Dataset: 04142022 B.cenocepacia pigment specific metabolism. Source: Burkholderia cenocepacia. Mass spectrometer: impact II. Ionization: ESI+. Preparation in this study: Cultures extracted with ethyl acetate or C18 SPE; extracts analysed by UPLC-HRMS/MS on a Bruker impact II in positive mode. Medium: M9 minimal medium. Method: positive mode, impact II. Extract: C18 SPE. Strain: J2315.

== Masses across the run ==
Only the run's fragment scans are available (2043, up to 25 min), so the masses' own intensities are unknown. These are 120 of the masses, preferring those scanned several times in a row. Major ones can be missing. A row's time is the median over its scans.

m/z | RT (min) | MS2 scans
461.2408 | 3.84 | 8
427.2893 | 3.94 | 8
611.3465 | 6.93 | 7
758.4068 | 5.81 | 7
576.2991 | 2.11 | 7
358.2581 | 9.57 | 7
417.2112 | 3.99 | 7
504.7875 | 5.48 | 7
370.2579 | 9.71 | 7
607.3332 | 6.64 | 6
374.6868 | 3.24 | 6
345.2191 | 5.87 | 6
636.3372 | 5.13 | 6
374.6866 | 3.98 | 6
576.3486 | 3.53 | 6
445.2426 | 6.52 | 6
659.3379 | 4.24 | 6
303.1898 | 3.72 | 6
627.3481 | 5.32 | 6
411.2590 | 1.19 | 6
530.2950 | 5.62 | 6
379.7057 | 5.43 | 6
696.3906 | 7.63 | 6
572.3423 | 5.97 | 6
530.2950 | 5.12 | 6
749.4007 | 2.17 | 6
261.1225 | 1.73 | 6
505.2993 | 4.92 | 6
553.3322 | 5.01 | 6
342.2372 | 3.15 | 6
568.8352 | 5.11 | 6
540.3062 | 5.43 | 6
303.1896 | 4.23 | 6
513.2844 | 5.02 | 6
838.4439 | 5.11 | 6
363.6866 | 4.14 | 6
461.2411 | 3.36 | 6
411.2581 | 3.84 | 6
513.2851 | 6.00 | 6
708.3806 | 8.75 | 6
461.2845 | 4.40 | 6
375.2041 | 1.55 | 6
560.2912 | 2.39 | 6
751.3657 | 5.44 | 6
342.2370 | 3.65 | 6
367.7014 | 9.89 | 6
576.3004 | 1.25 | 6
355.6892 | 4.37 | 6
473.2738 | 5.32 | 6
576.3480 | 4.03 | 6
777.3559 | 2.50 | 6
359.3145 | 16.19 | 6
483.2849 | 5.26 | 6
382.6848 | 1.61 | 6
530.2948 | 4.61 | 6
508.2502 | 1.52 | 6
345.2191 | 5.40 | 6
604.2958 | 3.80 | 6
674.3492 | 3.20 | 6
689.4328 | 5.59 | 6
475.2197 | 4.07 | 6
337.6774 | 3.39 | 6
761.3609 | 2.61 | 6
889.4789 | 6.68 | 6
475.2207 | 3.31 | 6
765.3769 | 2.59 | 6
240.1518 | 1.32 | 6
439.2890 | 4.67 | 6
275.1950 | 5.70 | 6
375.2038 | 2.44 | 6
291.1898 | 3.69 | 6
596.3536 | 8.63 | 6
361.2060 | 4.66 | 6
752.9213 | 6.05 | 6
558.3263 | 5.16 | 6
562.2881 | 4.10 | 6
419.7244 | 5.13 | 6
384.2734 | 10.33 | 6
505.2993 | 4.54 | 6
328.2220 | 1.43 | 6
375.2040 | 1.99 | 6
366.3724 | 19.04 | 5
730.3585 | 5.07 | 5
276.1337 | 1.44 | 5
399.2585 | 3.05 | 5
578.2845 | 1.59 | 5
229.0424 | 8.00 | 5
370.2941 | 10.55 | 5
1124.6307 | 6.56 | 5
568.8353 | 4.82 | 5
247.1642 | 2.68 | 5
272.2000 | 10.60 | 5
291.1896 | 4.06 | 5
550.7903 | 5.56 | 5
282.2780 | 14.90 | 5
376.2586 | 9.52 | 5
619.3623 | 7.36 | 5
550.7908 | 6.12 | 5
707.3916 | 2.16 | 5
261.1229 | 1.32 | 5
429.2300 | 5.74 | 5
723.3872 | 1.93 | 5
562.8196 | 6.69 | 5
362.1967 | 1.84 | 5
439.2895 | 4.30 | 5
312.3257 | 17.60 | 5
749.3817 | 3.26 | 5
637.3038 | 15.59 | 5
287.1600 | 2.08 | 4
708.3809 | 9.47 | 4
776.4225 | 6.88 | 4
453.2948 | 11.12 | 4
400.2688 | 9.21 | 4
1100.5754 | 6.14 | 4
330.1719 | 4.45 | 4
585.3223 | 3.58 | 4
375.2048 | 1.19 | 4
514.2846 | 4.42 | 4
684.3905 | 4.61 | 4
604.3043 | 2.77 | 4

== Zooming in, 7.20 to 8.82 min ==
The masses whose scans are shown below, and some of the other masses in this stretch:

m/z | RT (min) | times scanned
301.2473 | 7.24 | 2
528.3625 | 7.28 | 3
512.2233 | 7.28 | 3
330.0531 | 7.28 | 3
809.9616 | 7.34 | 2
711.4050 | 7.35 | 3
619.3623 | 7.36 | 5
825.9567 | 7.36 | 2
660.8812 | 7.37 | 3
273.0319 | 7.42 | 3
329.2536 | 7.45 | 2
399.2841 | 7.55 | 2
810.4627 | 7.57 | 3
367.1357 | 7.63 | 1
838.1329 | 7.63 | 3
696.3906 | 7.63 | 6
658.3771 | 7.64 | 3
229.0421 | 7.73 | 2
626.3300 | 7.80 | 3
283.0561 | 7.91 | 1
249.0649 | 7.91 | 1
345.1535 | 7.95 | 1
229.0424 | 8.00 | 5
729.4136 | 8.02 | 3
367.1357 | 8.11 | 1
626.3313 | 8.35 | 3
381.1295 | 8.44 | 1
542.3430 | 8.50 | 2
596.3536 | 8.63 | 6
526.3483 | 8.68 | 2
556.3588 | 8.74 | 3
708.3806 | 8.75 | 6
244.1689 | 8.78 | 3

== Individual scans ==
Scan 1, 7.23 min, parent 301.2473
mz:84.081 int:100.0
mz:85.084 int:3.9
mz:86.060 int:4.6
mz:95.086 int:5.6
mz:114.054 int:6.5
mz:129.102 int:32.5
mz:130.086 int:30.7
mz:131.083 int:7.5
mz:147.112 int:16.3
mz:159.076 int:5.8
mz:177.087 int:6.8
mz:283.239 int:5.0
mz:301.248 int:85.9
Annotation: [M+H]+ of C16H32N2O3; best candidate, uncertain: Lys-C10:0, CCCCCCCCCC(=O)NC(CCCCN)C(=O)O. Likely class: Carboxylic acids and derivatives.
Ranked candidates for C16H32N2O3 [M+H]+:
  Lys-C10:0, CCCCCCCCCC(=O)NC(CCCCN)C(=O)O (65%)
  none of these (35%)
Fragment ions:
  84.081: C5H10N+
  86.060: C4H8NO+
  95.086: C7H11+
  114.054: C5H8NO2+
  129.102: C6H13N2O+
  130.086: C6H12NO2+
  147.112: C6H15N2O2+
  159.076: C6H11N2O3+
  301.248: C16H33N2O3+ (precursor)

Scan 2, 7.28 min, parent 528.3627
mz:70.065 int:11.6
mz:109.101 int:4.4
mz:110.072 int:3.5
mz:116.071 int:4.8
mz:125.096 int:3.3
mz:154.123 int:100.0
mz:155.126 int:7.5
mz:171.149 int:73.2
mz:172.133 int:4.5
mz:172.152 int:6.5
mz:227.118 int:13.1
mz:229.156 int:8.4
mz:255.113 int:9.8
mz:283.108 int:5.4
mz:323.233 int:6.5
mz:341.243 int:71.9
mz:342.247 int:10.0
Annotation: Fragments with one fitting formula: 154.123 C9H16NO+, 70.065 C4H8N+.

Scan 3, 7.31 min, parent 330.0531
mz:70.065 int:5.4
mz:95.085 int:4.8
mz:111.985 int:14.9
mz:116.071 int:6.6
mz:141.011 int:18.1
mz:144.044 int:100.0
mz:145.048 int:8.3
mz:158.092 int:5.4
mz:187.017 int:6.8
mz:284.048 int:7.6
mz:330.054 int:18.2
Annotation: [M+H]+ of C15H11N3O4S, probably Indolokine A3, O=C(O)CNC(=O)c1csc(C(=O)c2c[nH]c3ccccc23)n1. Likely class: Carboxylic acids and derivatives.
Ranked candidates for C15H11N3O4S [M+H]+:
  Indolokine A3, O=C(O)CNC(=O)c1csc(C(=O)c2c[nH]c3ccccc23)n1 (78%)
  none of these (22%)
Fragment ions:
  111.985: C4H2NOS+
  141.011: C5H5N2OS+
  144.044: C9H6NO+ (*C(=O)c1c[nH]c2ccccc12)
  284.048: C14H10N3O2S+ (CH2O2 lost)
  330.054: C15H12N3O4S+ (precursor)

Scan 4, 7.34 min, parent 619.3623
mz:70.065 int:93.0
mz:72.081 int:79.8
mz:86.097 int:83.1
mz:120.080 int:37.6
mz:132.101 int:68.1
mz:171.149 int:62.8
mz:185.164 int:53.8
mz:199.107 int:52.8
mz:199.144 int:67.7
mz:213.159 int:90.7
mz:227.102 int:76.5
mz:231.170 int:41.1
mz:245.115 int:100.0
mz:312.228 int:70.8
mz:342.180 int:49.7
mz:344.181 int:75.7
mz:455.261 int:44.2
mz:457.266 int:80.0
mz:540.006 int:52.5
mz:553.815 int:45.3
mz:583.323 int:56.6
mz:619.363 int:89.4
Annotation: Fragments with one fitting formula: 120.080 C8H10N+, 86.097 C5H12N+, 72.081 C4H10N+, 70.065 C4H8N+. Possible markers: 120.080 (phenylalanine immonium), 86.097 (leucine or isoleucine immonium), 70.065 (proline immonium).

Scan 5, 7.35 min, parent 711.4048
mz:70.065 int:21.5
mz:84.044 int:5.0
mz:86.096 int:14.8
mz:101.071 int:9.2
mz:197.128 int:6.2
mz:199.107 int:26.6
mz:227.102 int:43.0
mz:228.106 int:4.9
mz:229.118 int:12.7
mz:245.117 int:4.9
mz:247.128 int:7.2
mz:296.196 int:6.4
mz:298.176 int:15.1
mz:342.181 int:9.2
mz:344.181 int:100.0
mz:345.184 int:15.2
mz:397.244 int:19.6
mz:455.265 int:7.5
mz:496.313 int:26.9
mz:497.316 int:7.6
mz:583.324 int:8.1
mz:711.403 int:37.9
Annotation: Fragments with one fitting formula: 101.071 C4H9N2O+, 86.096 C5H12N+, 70.065 C4H8N+. Possible markers: 70.065 (proline immonium).

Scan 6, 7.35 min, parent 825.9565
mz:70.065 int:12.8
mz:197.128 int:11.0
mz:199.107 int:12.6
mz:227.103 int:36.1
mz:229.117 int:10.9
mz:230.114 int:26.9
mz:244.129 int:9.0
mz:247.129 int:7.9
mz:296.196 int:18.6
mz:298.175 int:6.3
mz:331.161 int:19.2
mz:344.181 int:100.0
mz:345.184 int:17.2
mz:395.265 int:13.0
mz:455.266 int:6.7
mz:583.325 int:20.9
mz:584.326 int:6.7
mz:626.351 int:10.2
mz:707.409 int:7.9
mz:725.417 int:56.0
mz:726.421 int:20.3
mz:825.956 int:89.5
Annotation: Fragments with one fitting formula: 70.065 C4H8N+.

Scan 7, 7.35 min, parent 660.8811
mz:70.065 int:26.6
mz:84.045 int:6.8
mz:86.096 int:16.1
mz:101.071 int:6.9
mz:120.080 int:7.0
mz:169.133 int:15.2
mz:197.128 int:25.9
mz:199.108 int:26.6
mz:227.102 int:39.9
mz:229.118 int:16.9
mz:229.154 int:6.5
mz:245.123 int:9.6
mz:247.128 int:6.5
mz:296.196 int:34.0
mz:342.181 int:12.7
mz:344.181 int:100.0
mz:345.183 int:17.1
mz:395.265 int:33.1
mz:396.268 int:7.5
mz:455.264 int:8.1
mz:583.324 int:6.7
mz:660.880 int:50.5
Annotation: Fragments with one fitting formula: 169.133 C9H17N2O+, 120.080 C8H10N+, 101.071 C4H9N2O+, 86.096 C5H12N+, 84.045 C4H6NO+, 70.065 C4H8N+. Possible markers: 86.096 (leucine or isoleucine immonium), 70.065 (proline immonium).

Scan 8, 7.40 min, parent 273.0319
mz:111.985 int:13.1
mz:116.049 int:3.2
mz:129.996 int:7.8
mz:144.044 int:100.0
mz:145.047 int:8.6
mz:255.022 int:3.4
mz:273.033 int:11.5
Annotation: [M+H]+ of C13H8N2O3S, probably Indolokine A5, O=C(O)c1csc(C(=O)c2c[nH]c3ccccc23)n1. Likely class: Indoles and derivatives.
Ranked candidates for C13H8N2O3S [M+H]+:
  Indolokine A5, O=C(O)c1csc(C(=O)c2c[nH]c3ccccc23)n1 (74%)
  1H-indole-3-carbonyl 1,3-thiazole-4-carboxylate, O=C(OC(=O)c1c[nH]c2ccccc12)c1cscn1 (3%)
  none of these (23%)
Fragment ions:
  111.985: C4H2NOS+
  129.996: C4H4NO2S+ (*c1nc(C(=O)O)cs1)
  144.044: C9H6NO+ (*C(=O)c1c[nH]c2ccccc12)
  273.033: C13H9N2O3S+ (precursor)

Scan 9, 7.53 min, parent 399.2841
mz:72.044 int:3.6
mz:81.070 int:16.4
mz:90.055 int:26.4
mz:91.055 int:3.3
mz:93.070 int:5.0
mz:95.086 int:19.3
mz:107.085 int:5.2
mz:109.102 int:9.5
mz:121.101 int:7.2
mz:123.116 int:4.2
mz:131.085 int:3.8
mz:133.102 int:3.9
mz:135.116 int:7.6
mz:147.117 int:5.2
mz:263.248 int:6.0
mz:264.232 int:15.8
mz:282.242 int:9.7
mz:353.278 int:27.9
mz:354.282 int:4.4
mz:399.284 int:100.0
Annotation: C21H39N2O5+; most likely C21H38N2O5 as [M+H]+. No structure assigned. Likely class: Carboxylic acids and derivatives.
Fragment ions:
  72.044: C3H6NO+
  81.070: C6H9+
  90.055: C3H8NO2+
  93.070: C7H9+
  95.086: C7H11+
  107.085: C8H11+
  109.102: C8H13+
  121.101: C9H13+
  123.116: C9H15+
  131.085: C10H11+
  135.116: C10H15+
  147.117: C11H15+
  263.248: C17H31N2+
  264.232: C17H30NO+
  282.242: C17H32NO2+
  353.278: C20H37N2O3+ (CH2O2 lost)
  399.284: C21H39N2O5+ (precursor)

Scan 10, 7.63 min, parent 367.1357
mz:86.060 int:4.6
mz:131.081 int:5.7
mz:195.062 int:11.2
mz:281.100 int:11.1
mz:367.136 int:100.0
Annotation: Composition C16H24NaO8+; not identified further.
Fragment ions:
  195.062: C8H12NaO4+
  367.136: C16H24NaO8+ (precursor)

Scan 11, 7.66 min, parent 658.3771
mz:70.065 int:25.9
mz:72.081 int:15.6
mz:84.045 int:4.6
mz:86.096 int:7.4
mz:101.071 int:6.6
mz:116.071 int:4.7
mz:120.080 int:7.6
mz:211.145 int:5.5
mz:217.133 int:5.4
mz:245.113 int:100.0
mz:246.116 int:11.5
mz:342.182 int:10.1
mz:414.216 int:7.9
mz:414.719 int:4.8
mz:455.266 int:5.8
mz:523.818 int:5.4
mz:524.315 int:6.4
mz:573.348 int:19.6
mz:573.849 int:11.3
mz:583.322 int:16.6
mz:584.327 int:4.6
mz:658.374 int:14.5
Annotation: Fragments with one fitting formula: 120.080 C8H10N+, 101.071 C4H9N2O+, 86.096 C5H12N+, 72.081 C4H10N+, 70.065 C4H8N+. Possible markers: 70.065 (proline immonium).

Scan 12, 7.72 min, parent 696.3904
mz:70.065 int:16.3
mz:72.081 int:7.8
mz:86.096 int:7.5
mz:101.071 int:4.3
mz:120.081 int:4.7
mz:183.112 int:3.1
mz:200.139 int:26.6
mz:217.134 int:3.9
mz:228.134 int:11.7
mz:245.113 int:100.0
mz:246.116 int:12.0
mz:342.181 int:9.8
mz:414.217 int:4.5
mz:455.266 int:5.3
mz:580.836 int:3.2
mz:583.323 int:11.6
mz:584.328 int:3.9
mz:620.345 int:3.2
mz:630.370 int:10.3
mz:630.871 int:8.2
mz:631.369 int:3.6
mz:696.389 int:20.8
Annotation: Fragments with one fitting formula: 86.096 C5H12N+, 72.081 C4H10N+, 70.065 C4H8N+. Possible markers: 70.065 (proline immonium).

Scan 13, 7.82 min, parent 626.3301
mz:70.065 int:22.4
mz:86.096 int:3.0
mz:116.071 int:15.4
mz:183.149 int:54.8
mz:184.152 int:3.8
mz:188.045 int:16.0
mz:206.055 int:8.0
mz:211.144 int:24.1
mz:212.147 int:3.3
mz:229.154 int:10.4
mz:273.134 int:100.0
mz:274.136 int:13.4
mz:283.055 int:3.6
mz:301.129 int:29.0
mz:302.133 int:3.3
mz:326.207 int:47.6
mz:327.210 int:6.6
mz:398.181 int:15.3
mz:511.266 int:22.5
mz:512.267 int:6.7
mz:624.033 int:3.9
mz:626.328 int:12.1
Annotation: C31H44N7O7+; most likely C31H43N7O7 as [M+H]+. No structure assigned.
Fragment ions:
  70.065: C4H8N+
  116.071: C5H10NO2+
  183.149: C10H19N2O+
  188.045: C9H6N3O2+
  206.055: C9H8N3O3+
  211.144: C11H19N2O2+
  229.154: C11H21N2O3+
  398.181: C20H24N5O4+
  626.328: C31H44N7O7+ (precursor)

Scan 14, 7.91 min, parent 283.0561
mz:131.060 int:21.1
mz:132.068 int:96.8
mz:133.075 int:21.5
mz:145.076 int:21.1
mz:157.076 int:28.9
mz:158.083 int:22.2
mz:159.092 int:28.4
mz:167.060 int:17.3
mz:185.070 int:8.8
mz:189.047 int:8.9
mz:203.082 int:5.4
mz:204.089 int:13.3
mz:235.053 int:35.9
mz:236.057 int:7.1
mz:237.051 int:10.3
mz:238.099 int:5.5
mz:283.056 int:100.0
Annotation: Candidate ion formulas, none certain: C12H15N2O2S2+ 0.75. Top candidate: [M+H]+ of C12H14N2O2S2. If C12H15N2O2S2+: assigned product ions: 237.051 C11H13N2S2+, 235.053 C11H11N2O2S+, 203.082 C11H11N2O2+, 189.047 C10H9N2S+, 185.070 C11H9N2O+, 167.060 C11H7N2+, 159.092 C10H11N2+, 157.076 C10H9N2+, 145.076 C9H9N2+, 131.060 C8H7N2+. Neutral losses: CH2O2 to 237.051, CH4S to 235.053.

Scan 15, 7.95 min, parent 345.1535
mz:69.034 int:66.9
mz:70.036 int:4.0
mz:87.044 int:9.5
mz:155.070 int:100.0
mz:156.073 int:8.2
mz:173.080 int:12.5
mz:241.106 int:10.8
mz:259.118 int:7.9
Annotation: Composition C16H25O8+; not identified further.
Fragment ions:
  69.034: C4H5O+
  87.044: C4H7O2+
  155.070: C8H11O3+
  173.080: C8H13O4+
  241.106: C12H17O5+
  259.118: C12H19O6+ (C4H6O2 lost)

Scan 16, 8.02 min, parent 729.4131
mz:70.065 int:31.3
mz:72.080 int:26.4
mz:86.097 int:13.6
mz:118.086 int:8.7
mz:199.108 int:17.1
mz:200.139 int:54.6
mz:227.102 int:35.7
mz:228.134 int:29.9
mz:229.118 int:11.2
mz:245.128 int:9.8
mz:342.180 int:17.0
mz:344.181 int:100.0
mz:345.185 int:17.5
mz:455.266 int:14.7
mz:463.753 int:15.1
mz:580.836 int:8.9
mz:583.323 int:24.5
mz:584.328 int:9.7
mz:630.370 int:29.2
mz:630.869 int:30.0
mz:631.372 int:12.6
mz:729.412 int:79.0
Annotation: Fragments with one fitting formula: 118.086 C5H12NO2+, 86.097 C5H12N+, 72.080 C4H10N+, 70.065 C4H8N+. Possible markers: 70.065 (proline immonium).

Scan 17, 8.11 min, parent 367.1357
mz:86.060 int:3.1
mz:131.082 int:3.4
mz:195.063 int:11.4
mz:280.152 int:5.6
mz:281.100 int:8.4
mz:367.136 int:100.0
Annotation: Ion formula probably C16H24NaO8+. This scan alone may not settle the call.
Fragment ions:
  195.063: C8H12NaO4+
  367.136: C16H24NaO8+ (precursor)

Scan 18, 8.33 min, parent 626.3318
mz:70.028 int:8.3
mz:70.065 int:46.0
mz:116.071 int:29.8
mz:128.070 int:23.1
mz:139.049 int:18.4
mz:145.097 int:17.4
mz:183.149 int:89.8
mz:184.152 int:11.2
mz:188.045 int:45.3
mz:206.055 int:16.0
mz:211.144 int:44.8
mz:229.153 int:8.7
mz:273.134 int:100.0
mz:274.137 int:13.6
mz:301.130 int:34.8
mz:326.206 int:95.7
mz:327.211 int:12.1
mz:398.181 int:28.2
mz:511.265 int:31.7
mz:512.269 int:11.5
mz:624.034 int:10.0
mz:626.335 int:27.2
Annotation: C31H44N7O7+; most likely C31H43N7O7 as [M+H]+. No structure assigned.
Fragment ions:
  70.028: C3H4NO+
  70.065: C4H8N+
  116.071: C5H10NO2+
  128.070: C6H10NO2+
  139.049: C6H7N2O2+
  145.097: C6H13N2O2+
  183.149: C10H19N2O+
  188.045: C9H6N3O2+
  206.055: C9H8N3O3+
  211.144: C11H19N2O2+
  229.153: C11H21N2O3+
  398.181: C20H24N5O4+
  626.335: C31H44N7O7+ (precursor)

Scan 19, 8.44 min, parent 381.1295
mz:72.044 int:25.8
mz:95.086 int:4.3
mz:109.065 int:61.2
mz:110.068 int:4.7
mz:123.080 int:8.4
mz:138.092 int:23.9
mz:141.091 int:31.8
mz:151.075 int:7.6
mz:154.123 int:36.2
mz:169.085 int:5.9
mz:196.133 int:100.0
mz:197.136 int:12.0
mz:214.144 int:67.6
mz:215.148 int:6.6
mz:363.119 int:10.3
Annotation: Ion formula probably C18H25N2O3S2+.
Fragment ions:
  72.044: C3H6NO+
  95.086: C7H11+
  109.065: C7H9O+
  123.080: C8H11O+
  138.092: C8H12NO+
  141.091: C8H13O2+
  151.075: C9H11O2+
  154.123: C9H16NO+
  169.085: C9H13O3+
  196.133: C11H18NO2+
  214.144: C11H20NO3+
  363.119: C18H23N2O2S2+ (H2O lost)

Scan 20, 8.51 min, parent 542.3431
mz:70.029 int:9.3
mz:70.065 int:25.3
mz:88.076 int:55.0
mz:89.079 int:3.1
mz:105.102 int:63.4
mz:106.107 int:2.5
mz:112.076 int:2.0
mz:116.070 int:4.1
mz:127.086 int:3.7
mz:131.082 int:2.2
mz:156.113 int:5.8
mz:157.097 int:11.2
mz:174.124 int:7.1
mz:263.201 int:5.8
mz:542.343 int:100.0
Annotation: Fragments with one fitting formula: 116.070 C5H10NO2+, 105.102 C4H13N2O+, 88.076 C4H10NO+, 70.065 C4H8N+, 70.029 C3H4NO+. Possible markers: 70.065 (proline immonium).

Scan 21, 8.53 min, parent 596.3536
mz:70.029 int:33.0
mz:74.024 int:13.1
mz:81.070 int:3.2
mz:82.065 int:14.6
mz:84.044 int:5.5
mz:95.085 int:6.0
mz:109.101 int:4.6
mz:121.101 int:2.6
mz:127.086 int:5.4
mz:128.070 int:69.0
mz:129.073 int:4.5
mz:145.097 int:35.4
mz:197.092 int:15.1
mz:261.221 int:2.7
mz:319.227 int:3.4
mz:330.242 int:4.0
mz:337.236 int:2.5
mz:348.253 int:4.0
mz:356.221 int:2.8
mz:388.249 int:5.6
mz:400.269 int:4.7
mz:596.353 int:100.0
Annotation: Fragments with one fitting formula: 127.086 C6H11N2O+, 109.101 C8H13+, 95.085 C7H11+, 84.044 C4H6NO+, 82.065 C5H8N+, 74.024 C2H4NO2+, 70.029 C3H4NO+.

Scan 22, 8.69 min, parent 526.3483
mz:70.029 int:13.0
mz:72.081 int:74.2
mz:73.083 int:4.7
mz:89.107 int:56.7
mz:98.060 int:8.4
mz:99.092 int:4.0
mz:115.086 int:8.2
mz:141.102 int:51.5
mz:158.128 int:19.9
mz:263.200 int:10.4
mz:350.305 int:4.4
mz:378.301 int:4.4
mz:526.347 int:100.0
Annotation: Fragments with one fitting formula: 158.128 C7H16N3O+, 115.086 C5H11N2O+, 99.092 C5H11N2+, 98.060 C5H8NO+, 89.107 C4H13N2+, 72.081 C4H10N+, 70.029 C3H4NO+.

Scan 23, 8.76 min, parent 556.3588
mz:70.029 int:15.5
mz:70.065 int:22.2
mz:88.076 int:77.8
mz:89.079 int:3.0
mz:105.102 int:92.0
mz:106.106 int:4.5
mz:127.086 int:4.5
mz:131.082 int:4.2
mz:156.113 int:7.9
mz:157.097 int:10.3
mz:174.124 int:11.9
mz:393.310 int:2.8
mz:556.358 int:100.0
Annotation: Fragments with one fitting formula: 105.102 C4H13N2O+, 88.076 C4H10NO+, 70.065 C4H8N+, 70.029 C3H4NO+. Possible markers: 70.065 (proline immonium).

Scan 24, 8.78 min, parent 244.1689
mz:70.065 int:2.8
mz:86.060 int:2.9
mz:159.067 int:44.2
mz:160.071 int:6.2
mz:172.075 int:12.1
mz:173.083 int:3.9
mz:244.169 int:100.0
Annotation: Best structure, with high confidence: HHQ, CCCCCCCc1cc(=O)c2ccccc2[nH]1 (C16H21NO, [M+H]+). Likely class: Quinolines and derivatives.
Ranked candidates for C16H21NO [M+H]+:
  HHQ, CCCCCCCc1cc(=O)c2ccccc2[nH]1 (99%)
  none of these (1%)
Fragment ions:
  70.065: C4H8N+
  86.060: C4H8NO+
  159.067: C10H9NO+•
  172.075: C11H10NO+ (*CCc1cc(=O)c2ccccc2[nH]1)
  244.169: C16H22NO+ (precursor)

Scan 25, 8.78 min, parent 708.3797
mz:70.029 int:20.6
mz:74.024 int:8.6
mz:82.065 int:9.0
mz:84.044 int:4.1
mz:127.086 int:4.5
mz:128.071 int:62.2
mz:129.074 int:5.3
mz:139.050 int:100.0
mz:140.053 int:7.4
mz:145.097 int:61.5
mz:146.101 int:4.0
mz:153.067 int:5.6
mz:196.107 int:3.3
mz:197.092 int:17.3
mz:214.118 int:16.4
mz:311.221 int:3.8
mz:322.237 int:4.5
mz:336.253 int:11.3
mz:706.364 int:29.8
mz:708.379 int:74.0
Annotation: Fragments with one fitting formula: 145.097 C6H13N2O2+, 128.071 C6H10NO2+, 82.065 C5H8N+, 74.024 C2H4NO2+, 70.029 C3H4NO+.

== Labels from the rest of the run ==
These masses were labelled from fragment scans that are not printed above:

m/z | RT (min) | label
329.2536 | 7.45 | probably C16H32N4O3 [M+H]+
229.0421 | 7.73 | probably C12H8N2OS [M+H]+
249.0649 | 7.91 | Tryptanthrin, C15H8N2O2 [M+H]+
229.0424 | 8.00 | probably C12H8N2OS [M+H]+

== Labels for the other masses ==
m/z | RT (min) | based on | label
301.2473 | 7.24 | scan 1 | tentatively Lys-C10:0, C16H32N2O3 [M+H]+
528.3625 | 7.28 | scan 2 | unassigned
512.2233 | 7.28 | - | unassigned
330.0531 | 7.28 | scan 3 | likely Indolokine A3, C15H11N3O4S [M+H]+
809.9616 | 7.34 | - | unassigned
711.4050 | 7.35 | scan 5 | unassigned
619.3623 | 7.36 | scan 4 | unassigned
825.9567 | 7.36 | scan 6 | unassigned
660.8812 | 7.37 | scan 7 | unassigned
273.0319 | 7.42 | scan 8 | likely Indolokine A5, C13H8N2O3S [M+H]+
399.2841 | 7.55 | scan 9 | probably C21H38N2O5 [M+H]+
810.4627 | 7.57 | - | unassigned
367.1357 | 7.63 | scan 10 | C16H24NaO8+
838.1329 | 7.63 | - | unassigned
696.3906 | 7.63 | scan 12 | unassigned
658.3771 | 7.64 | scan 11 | unassigned
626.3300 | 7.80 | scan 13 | probably C31H43N7O7 [M+H]+
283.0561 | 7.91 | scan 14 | unassigned
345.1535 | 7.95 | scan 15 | C16H25O8+
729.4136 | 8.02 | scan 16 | unassigned
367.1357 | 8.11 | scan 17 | tentatively C16H24NaO8+
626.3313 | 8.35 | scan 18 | probably C31H43N7O7 [M+H]+
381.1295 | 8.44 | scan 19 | tentatively C18H25N2O3S2+
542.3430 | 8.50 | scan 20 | unassigned
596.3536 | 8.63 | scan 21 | unassigned
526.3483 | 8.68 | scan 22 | unassigned
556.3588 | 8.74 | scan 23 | unassigned
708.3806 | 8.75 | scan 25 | unassigned
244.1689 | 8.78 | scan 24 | HHQ, C16H21NO [M+H]+